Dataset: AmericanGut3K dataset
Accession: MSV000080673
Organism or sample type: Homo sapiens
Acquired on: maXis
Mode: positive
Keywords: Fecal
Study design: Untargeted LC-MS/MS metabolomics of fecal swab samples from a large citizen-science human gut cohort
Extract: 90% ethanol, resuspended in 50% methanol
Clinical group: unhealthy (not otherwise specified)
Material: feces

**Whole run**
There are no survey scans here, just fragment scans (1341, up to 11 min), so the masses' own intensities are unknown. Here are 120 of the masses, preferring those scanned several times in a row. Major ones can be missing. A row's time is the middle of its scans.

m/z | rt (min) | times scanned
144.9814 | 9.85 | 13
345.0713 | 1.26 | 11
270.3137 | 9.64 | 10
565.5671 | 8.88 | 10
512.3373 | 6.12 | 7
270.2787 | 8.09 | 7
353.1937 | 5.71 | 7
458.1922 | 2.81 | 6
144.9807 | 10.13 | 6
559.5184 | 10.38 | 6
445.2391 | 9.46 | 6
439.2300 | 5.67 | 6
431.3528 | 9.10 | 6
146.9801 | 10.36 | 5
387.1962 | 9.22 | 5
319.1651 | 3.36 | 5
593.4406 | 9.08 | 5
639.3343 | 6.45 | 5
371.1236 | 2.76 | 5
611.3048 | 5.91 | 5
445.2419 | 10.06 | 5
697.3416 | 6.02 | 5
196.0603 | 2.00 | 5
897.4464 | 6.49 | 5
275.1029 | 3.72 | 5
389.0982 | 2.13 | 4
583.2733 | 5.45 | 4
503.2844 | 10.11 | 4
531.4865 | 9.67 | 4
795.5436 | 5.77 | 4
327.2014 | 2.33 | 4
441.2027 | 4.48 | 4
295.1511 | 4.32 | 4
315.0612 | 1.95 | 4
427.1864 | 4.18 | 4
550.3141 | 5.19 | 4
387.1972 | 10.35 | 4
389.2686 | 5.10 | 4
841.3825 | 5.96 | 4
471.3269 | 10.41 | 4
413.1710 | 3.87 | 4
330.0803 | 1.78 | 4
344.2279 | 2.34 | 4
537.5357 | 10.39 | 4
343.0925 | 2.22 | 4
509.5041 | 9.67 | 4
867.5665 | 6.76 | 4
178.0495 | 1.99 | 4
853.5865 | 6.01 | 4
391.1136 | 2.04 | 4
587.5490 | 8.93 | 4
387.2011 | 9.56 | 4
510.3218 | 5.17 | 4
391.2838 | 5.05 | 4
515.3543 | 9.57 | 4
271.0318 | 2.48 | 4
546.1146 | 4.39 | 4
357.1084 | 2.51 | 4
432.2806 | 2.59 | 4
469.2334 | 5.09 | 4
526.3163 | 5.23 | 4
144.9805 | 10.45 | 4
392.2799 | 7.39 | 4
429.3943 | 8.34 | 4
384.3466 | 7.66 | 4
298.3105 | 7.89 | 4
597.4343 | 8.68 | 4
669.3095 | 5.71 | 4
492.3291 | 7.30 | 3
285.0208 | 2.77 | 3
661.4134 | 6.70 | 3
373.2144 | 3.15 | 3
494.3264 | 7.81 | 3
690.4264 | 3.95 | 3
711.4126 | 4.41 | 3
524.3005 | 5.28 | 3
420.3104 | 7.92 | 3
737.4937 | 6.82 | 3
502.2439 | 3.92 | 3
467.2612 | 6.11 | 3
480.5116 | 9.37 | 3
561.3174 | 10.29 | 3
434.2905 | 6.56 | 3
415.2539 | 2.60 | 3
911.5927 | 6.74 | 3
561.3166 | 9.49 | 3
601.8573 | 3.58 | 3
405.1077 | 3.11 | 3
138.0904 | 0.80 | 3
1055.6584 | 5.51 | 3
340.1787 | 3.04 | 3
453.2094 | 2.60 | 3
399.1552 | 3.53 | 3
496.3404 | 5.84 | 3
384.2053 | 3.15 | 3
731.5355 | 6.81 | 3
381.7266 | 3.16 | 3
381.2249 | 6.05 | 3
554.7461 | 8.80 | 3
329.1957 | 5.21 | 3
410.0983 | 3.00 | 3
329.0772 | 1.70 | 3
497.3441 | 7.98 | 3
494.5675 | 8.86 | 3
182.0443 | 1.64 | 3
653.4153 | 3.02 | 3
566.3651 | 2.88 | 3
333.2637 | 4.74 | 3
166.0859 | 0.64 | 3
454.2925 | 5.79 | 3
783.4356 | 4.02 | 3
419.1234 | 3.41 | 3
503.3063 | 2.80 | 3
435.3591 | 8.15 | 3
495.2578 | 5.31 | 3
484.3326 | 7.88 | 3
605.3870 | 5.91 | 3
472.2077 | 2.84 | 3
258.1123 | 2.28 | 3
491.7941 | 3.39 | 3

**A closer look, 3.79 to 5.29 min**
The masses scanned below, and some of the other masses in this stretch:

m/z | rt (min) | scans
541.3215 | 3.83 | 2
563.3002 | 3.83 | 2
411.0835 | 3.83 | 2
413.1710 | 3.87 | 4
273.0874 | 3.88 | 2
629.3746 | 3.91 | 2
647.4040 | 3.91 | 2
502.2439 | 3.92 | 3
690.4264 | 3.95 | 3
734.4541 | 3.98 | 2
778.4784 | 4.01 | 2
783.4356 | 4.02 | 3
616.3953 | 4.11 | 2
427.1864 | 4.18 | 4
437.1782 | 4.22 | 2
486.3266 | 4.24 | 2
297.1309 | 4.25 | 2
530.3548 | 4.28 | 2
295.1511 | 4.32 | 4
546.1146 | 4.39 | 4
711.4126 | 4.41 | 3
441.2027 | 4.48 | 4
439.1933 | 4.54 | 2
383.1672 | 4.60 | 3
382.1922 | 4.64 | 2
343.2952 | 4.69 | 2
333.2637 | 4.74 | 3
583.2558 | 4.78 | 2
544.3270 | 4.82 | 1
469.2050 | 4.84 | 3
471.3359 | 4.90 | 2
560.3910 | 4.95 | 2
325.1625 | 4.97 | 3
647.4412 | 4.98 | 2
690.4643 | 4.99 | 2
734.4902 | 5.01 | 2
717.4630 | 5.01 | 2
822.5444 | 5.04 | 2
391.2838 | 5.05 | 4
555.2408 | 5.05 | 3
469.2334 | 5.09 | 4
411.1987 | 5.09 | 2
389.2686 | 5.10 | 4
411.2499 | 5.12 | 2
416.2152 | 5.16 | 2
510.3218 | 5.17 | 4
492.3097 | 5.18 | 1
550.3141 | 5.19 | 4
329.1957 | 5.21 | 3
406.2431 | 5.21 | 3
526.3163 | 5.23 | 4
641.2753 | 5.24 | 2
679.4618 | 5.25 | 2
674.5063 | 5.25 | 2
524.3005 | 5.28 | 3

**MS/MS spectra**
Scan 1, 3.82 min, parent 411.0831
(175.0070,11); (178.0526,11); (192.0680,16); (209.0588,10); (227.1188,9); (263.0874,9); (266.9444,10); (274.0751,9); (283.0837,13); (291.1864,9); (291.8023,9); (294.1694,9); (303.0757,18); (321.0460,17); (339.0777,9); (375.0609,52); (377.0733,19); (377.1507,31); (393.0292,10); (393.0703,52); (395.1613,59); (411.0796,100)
Best ion formula, uncertain: C20H15N2O8+. A better scan would help confirm this.

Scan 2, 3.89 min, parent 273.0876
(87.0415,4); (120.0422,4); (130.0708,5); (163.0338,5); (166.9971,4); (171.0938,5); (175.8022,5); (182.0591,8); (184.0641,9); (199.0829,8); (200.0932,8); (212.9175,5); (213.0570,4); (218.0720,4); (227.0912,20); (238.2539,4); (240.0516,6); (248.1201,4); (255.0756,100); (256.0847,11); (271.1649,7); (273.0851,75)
Likely formula C14H12N2O4 ([M+H]+, ion C14H13N2O4+). A better scan would help confirm this.
Fragment ions:
  182.0591 = C12H8NO+ (C2H5NO3 lost)
  255.0756 = C14H11N2O3+ (H2O lost)
  256.0847 = C14H12N2O3+•
  273.0851 = C14H13N2O4+ precursor

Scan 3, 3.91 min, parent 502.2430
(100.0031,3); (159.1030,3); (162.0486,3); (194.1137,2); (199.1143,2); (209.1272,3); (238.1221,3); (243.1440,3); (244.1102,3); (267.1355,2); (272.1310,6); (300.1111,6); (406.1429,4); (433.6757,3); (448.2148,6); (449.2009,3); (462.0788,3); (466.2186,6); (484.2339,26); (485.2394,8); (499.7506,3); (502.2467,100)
Mass differences fit H2O to 484.2339. By mass alone: 100.0031 C3H2NO3+. No formula scored well. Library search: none.

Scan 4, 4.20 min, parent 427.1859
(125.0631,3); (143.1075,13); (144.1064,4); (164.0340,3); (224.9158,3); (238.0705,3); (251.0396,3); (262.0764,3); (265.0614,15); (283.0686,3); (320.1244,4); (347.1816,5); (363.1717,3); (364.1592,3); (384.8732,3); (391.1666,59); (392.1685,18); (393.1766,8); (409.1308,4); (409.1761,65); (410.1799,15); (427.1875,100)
Likely formula C23H26N2O6 ([M+H]+, ion C23H27N2O6+).
Fragment ions:
  164.0340 = C8H6NO3+
  238.0705 = C11H12NO5+ (C12H15NO lost)
  265.0614 = C15H9N2O3+ (C8H18O3 lost)
  363.1717 = C22H23N2O3+ (CH2O2 + H2O lost)
  391.1666 = C23H23N2O4+ (2 H2O lost)
  409.1761 = C23H25N2O5+ (H2O lost)
  427.1875 = C23H27N2O6+ precursor

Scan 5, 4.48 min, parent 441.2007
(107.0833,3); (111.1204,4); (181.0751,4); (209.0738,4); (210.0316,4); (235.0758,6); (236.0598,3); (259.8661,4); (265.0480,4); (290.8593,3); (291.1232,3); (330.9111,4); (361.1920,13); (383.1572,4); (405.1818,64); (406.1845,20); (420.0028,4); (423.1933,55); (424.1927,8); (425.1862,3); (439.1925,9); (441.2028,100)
Best ion formula, uncertain: C24H29N2O6+.
Fragment ions:
  181.0751 = C12H9N2+
  235.0758 = C16H11O2+
  265.0480 = C16H9O4+ (C8H20N2O2 lost)
  291.1232 = C16H19O5+ (C8H10N2O lost)
  361.1920 = C23H25N2O2+ (CH4O4 lost)
  383.1572 = C21H23N2O5+ (C3H6O lost)
  405.1818 = C24H25N2O4+ (2 H2O lost)
  423.1933 = C24H27N2O5+ (H2O lost)
  441.2028 = C24H29N2O6+ precursor

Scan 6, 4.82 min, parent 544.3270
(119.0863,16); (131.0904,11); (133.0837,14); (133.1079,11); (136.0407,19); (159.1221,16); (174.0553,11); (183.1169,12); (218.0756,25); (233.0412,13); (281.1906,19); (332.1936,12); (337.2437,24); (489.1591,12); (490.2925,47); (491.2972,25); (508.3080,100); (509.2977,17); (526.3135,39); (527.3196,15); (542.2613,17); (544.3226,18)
Best ion formula, uncertain: C31H46NO7+. A better scan would help confirm this.

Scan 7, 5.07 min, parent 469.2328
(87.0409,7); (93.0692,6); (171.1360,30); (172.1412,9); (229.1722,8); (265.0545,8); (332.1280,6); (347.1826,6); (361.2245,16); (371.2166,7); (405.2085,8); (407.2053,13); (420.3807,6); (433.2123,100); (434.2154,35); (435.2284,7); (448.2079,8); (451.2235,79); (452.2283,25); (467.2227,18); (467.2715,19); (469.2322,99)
Best ion formula, uncertain: C26H33N2O6+. A better scan would help confirm this.
Fragment ions:
  93.0692 = C7H9+
  347.1826 = C20H27O5+ (C6H6N2O lost)
  433.2123 = C26H29N2O4+ (2 H2O lost)
  451.2235 = C26H31N2O5+ (H2O lost)
  469.2322 = C26H33N2O6+ precursor

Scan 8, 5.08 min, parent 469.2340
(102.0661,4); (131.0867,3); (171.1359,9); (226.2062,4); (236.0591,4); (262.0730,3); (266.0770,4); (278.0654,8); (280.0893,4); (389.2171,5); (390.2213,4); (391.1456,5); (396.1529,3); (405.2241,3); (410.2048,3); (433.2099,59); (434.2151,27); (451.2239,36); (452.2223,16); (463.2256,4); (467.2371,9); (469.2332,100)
Best ion formula, uncertain: C26H33N2O6+. A better scan would help confirm this.
Fragment ions:
  278.0654 = C13H12NO6+ (C13H21N lost)
  433.2099 = C26H29N2O4+ (2 H2O lost)
  451.2239 = C26H31N2O5+ (H2O lost)
  469.2332 = C26H33N2O6+ precursor

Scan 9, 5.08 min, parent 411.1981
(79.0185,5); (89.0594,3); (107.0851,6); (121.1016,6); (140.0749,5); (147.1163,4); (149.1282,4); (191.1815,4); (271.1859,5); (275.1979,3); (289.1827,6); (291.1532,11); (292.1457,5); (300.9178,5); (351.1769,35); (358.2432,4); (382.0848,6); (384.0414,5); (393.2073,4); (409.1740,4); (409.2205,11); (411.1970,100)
Best ion formula, uncertain: C19H32NaO8+.

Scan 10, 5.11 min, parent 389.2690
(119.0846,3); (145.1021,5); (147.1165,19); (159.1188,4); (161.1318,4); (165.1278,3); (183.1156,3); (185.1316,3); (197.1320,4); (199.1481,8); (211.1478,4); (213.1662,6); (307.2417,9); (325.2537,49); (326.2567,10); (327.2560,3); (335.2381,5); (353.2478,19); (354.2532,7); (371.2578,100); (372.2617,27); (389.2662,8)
Tentatively 3,12-Diketocholanic acid, CC(CCC(=O)O)C1CCC2C3CCC4CC(=O)CCC4(C)C3CC(=O)C12C or a related isomer (C24H36O4, [M+H]+). Class: Steroids and steroid derivatives.
Chance of each structure for C24H36O4 [M+H]+:
  3,12-Diketocholanic acid, CC(CCC(=O)O)C1CCC2C3CCC4CC(=O)CCC4(C)C3CC(=O)C12C 32%
  7,12-Dioxo-5beta-cholan-24-oic acid, CC(CCC(=O)O)C1CCC2C3C(=O)CC4CCCCC4(C)C3CC(=O)C12C 5%
  not listed 63%
Fragment ions:
  147.1165 = C11H15+
  161.1318 = C12H17+
  199.1481 = C15H19+ (C9H18O4 lost)
  211.1478 = C16H19+ (C8H18O4 lost)
  307.2417 = C23H31+
  325.2537 = C23H33O+ (CH2O2 + H2O lost)
  335.2381 = C24H31O+ (3 H2O lost)
  353.2478 = C24H33O2+ (2 H2O lost)
  371.2578 = C24H35O3+ (H2O lost)
  389.2662 = C24H37O4+ precursor

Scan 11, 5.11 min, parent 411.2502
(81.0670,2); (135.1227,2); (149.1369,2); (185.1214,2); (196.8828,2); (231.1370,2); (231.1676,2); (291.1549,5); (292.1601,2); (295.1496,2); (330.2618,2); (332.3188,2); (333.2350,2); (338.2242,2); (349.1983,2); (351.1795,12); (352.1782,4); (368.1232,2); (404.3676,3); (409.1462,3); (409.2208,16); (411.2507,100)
Comes out with scan 10, and the two masses fit one molecule, C24H36O4, as [M+H]+ there and [M+Na]+ here. So this ion is probably C24H36NaO4+.

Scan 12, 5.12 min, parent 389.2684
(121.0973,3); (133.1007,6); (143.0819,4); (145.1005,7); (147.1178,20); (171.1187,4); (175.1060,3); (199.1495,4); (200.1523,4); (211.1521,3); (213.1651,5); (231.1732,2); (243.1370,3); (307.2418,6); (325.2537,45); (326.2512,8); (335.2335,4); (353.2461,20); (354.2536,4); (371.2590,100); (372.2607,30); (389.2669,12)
Tentatively 3,12-Diketocholanic acid, CC(CCC(=O)O)C1CCC2C3CCC4CC(=O)CCC4(C)C3CC(=O)C12C or a related isomer (C24H36O4, [M+H]+). Class: Steroids and steroid derivatives.
Chance of each structure for C24H36O4 [M+H]+:
  3,12-Diketocholanic acid, CC(CCC(=O)O)C1CCC2C3CCC4CC(=O)CCC4(C)C3CC(=O)C12C 32%
  7,12-Dioxo-5beta-cholan-24-oic acid, CC(CCC(=O)O)C1CCC2C3C(=O)CC4CCCCC4(C)C3CC(=O)C12C 5%
  not listed 63%
Fragment ions:
  133.1007 = C10H13+
  145.1005 = C11H13+
  307.2418 = C23H31+
  325.2537 = C23H33O+ (CH2O2 + H2O lost)
  353.2461 = C24H33O2+ (2 H2O lost)
  371.2590 = C24H35O3+ (H2O lost)
  389.2669 = C24H37O4+ precursor

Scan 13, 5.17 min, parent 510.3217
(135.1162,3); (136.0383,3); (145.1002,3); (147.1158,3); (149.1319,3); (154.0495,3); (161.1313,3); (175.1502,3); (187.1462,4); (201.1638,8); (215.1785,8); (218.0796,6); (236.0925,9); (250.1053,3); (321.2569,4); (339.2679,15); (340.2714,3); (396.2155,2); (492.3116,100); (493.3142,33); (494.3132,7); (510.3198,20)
Best ion formula, uncertain: C31H44NO5+. Class: Steroids and steroid derivatives.
Fragment ions:
  201.1638 = C15H21+
  215.1785 = C16H23+
  218.0796 = C12H12NO3+
  236.0925 = C12H14NO4+
  339.2679 = C24H35O+ (C7H9NO4 lost)
  492.3116 = C31H42NO4+ (H2O lost)
  510.3198 = C31H44NO5+ precursor

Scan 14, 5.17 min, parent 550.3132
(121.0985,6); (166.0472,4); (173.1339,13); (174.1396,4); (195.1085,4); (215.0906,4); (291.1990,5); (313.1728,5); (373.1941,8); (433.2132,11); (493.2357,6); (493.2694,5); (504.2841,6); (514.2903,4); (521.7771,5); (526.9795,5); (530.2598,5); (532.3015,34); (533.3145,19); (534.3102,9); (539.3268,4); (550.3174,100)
Mass differences fit H2O to 532.3015, 2 H2O to 514.2903. No formula scored well. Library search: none.

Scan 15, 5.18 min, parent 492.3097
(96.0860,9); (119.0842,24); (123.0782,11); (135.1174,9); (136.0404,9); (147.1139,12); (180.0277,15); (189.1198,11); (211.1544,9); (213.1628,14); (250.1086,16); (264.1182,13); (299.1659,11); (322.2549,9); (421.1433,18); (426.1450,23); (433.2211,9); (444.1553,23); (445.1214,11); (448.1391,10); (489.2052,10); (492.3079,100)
Best ion formula, uncertain: C31H42NO4+. Another ion of the same compound would help confirm this.

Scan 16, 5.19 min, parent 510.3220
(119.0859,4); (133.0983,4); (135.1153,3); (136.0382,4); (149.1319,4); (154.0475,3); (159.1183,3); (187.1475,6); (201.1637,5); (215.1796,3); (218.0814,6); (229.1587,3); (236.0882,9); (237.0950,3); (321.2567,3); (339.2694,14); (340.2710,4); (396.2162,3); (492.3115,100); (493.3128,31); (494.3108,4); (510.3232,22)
Best ion formula, uncertain: C31H44NO5+. Class: Steroids and steroid derivatives.
Fragment ions:
  119.0859 = C9H11+
  187.1475 = C14H19+
  201.1637 = C15H21+
  218.0814 = C12H12NO3+
  339.2694 = C24H35O+ (C7H9NO4 lost)
  492.3115 = C31H42NO4+ (H2O lost)
  510.3232 = C31H44NO5+ precursor

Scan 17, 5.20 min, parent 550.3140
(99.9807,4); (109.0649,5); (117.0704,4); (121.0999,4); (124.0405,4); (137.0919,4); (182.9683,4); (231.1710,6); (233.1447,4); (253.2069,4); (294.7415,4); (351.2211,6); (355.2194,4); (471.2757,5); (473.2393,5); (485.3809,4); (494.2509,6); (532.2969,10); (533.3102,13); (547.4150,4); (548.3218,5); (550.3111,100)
Composition C31H45NNaO6+; not identified further. Another ion of the same compound would help confirm this.

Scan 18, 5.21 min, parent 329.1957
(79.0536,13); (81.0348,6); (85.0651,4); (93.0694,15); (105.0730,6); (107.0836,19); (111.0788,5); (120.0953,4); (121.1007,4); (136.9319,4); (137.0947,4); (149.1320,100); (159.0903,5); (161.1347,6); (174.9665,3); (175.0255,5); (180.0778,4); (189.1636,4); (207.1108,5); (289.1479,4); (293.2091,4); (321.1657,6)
Likely formula C17H28O6 ([M+H]+, ion C17H29O6+). A better scan would help confirm this.
Fragment ions:
  79.0536 = C6H7+
  93.0694 = C7H9+
  149.1320 = C11H17+ (C6H12O6 lost)

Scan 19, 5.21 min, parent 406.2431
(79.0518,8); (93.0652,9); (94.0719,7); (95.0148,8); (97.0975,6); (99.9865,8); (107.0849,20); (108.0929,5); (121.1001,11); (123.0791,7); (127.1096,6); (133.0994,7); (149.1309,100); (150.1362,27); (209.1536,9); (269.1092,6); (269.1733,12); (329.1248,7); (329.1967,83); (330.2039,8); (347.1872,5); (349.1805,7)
Best ion formula, uncertain: C19H36NO8+. A better scan would help confirm this. Some main peaks are unassigned, so the spectrum may be mixed.

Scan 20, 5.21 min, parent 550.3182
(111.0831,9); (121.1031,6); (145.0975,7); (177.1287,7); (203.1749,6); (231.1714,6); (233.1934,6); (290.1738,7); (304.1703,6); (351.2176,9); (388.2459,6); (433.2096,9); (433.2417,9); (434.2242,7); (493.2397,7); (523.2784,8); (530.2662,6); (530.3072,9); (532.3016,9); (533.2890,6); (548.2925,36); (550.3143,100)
Mass differences fit NH3 to 533.2890. No formula scored well. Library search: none.

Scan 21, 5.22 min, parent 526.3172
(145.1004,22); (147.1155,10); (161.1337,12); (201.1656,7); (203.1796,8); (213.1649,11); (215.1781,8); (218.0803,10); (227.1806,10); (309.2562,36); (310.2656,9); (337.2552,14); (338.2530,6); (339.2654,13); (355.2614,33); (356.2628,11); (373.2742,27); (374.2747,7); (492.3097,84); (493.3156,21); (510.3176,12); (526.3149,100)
Best ion formula, uncertain: C31H44NO6+. A better scan would help confirm this.

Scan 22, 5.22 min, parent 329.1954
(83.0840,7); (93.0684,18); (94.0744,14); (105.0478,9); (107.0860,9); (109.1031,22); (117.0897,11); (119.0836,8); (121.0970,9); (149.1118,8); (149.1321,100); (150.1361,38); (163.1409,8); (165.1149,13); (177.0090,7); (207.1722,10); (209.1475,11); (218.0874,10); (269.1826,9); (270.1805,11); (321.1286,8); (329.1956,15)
Composition C17H29O6+; not identified further. A better scan would help confirm this.

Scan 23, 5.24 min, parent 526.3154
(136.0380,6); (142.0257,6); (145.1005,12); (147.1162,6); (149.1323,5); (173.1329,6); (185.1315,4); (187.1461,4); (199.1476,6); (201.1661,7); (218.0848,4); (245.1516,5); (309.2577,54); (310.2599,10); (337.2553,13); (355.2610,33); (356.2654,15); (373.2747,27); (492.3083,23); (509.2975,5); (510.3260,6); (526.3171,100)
Likely formula C31H43NO6 ([M+H]+, ion C31H44NO6+). A better scan would help confirm this.
Fragment ions:
  136.0380 = C7H6NO2+
  142.0257 = C6H6O4+•
  145.1005 = C11H13+
  147.1162 = C11H15+
  149.1323 = C11H17+
  173.1329 = C13H17+
  185.1315 = C14H17+
  199.1476 = C15H19+
  245.1516 = C16H21O2+
  309.2577 = C23H33+
  355.2610 = C24H35O2+ (C7H9NO4 lost)
  373.2747 = C24H37O3+ (C7H7NO3 lost)
  526.3171 = C31H44NO6+ precursor

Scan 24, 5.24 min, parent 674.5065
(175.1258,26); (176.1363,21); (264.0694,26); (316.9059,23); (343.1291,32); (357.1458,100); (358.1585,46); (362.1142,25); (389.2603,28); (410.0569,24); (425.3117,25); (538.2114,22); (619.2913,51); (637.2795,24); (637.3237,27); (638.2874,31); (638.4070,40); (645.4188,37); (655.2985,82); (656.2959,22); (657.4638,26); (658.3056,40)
Best ion formula, uncertain: C33H72NO12+. A better scan would help confirm this.

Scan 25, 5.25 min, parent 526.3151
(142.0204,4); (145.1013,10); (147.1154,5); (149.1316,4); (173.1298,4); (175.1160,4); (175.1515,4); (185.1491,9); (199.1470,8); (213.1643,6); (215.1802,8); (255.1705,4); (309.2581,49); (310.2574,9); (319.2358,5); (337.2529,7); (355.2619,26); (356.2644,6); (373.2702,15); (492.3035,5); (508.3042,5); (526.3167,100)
Best ion formula, uncertain: C31H44NO6+. Class: Steroids and steroid derivatives. A better scan would help confirm this.
Fragment ions:
  145.1013 = C11H13+
  149.1316 = C11H17+
  199.1470 = C15H19+
  213.1643 = C16H21+
  215.1802 = C16H23+
  309.2581 = C23H33+
  337.2529 = C24H33O+ (C7H11NO5 lost)
  355.2619 = C24H35O2+ (C7H9NO4 lost)
  508.3042 = C31H42NO5+ (H2O lost)
  526.3167 = C31H44NO6+ precursor

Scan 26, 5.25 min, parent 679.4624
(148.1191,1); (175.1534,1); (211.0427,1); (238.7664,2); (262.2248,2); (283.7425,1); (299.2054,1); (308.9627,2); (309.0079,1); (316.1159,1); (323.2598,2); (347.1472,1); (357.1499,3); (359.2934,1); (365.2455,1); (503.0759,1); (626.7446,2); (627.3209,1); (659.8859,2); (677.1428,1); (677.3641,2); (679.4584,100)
Best ion formula, uncertain: C33H68NaO12+. Another ion of the same compound would help confirm this.

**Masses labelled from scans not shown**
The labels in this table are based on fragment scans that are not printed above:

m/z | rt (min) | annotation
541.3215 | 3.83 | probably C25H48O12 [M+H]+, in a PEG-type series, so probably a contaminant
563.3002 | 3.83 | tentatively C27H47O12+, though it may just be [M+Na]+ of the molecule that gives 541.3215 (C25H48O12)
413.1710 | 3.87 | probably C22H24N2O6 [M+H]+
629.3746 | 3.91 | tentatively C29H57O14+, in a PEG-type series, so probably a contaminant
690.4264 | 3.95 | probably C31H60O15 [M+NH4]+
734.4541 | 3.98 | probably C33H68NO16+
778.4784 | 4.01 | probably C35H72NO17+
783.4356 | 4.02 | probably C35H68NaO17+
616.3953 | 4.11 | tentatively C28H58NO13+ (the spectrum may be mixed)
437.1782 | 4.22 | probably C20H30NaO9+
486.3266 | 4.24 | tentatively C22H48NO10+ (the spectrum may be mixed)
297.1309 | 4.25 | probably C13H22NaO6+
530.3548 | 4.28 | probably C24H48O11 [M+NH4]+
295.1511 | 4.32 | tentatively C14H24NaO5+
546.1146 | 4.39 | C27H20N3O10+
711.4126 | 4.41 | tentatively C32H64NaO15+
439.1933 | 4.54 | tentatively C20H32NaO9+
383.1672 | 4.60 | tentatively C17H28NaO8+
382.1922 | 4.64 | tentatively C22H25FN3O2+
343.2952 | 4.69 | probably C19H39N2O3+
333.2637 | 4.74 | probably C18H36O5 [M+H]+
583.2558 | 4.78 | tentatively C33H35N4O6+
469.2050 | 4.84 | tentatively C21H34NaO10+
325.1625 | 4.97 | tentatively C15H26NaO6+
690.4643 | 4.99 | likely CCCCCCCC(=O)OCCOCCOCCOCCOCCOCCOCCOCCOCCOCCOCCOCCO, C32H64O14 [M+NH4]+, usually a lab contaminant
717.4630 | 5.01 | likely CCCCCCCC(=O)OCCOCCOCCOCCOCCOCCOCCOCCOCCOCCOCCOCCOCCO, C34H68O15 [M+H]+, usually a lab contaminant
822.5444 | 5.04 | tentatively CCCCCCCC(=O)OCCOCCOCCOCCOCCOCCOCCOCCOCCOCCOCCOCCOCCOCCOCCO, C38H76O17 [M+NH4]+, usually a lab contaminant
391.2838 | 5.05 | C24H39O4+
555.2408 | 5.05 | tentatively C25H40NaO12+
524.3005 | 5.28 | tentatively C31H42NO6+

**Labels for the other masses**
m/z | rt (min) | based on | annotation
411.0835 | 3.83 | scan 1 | tentatively C20H15N2O8+
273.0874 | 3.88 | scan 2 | probably C14H12N2O4 [M+H]+
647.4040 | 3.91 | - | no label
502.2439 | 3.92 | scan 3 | no label
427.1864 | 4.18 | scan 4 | probably C23H26N2O6 [M+H]+
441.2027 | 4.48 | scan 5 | tentatively C24H29N2O6+
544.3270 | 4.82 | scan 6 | tentatively C31H46NO7+
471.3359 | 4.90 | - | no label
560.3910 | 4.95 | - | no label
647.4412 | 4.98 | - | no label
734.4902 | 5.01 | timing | probably [M+NH4]+ of the molecule that gives 717.4630 (C34H68O15), usually a lab contaminant
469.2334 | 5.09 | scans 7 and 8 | tentatively C26H33N2O6+
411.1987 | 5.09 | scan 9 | tentatively C19H32NaO8+
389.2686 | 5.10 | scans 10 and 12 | tentatively 3,12-Diketocholanic acid or an isomer, C24H36O4 [M+H]+
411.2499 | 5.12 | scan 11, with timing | probably [M+Na]+ of the molecule that gives 389.2686 (tentatively 3,12-Diketocholanic acid or an isomer)
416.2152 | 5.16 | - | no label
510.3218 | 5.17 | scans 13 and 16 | tentatively C31H44NO5+
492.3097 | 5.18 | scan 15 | tentatively C31H42NO4+
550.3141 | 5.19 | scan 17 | probably C31H45NNaO6+
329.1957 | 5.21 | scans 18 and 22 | probably C17H28O6 [M+H]+
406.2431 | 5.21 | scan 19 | tentatively C19H36NO8+ (the spectrum may be mixed)
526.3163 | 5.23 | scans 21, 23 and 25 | probably C31H43NO6 [M+H]+
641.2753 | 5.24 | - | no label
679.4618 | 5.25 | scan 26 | tentatively C33H68NaO12+
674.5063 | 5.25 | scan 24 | tentatively C33H72NO12+

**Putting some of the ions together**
- At 5.01 min, 2 masses probably come from one molecule, likely CCCCCCCC(=O)OCCOCCOCCOCCOCCOCCOCCOCCOCCOCCOCCOCCOCCO (C34H68O15), usually a lab contaminant: 717.4630 [M+H]+ and 734.4902 [M+NH4]+.
- At 5.10 min, 2 masses probably come from one molecule, tentatively 3,12-Diketocholanic acid or an isomer (C24H36O4): 389.2686 [M+H]+ and 411.2499 [M+Na]+.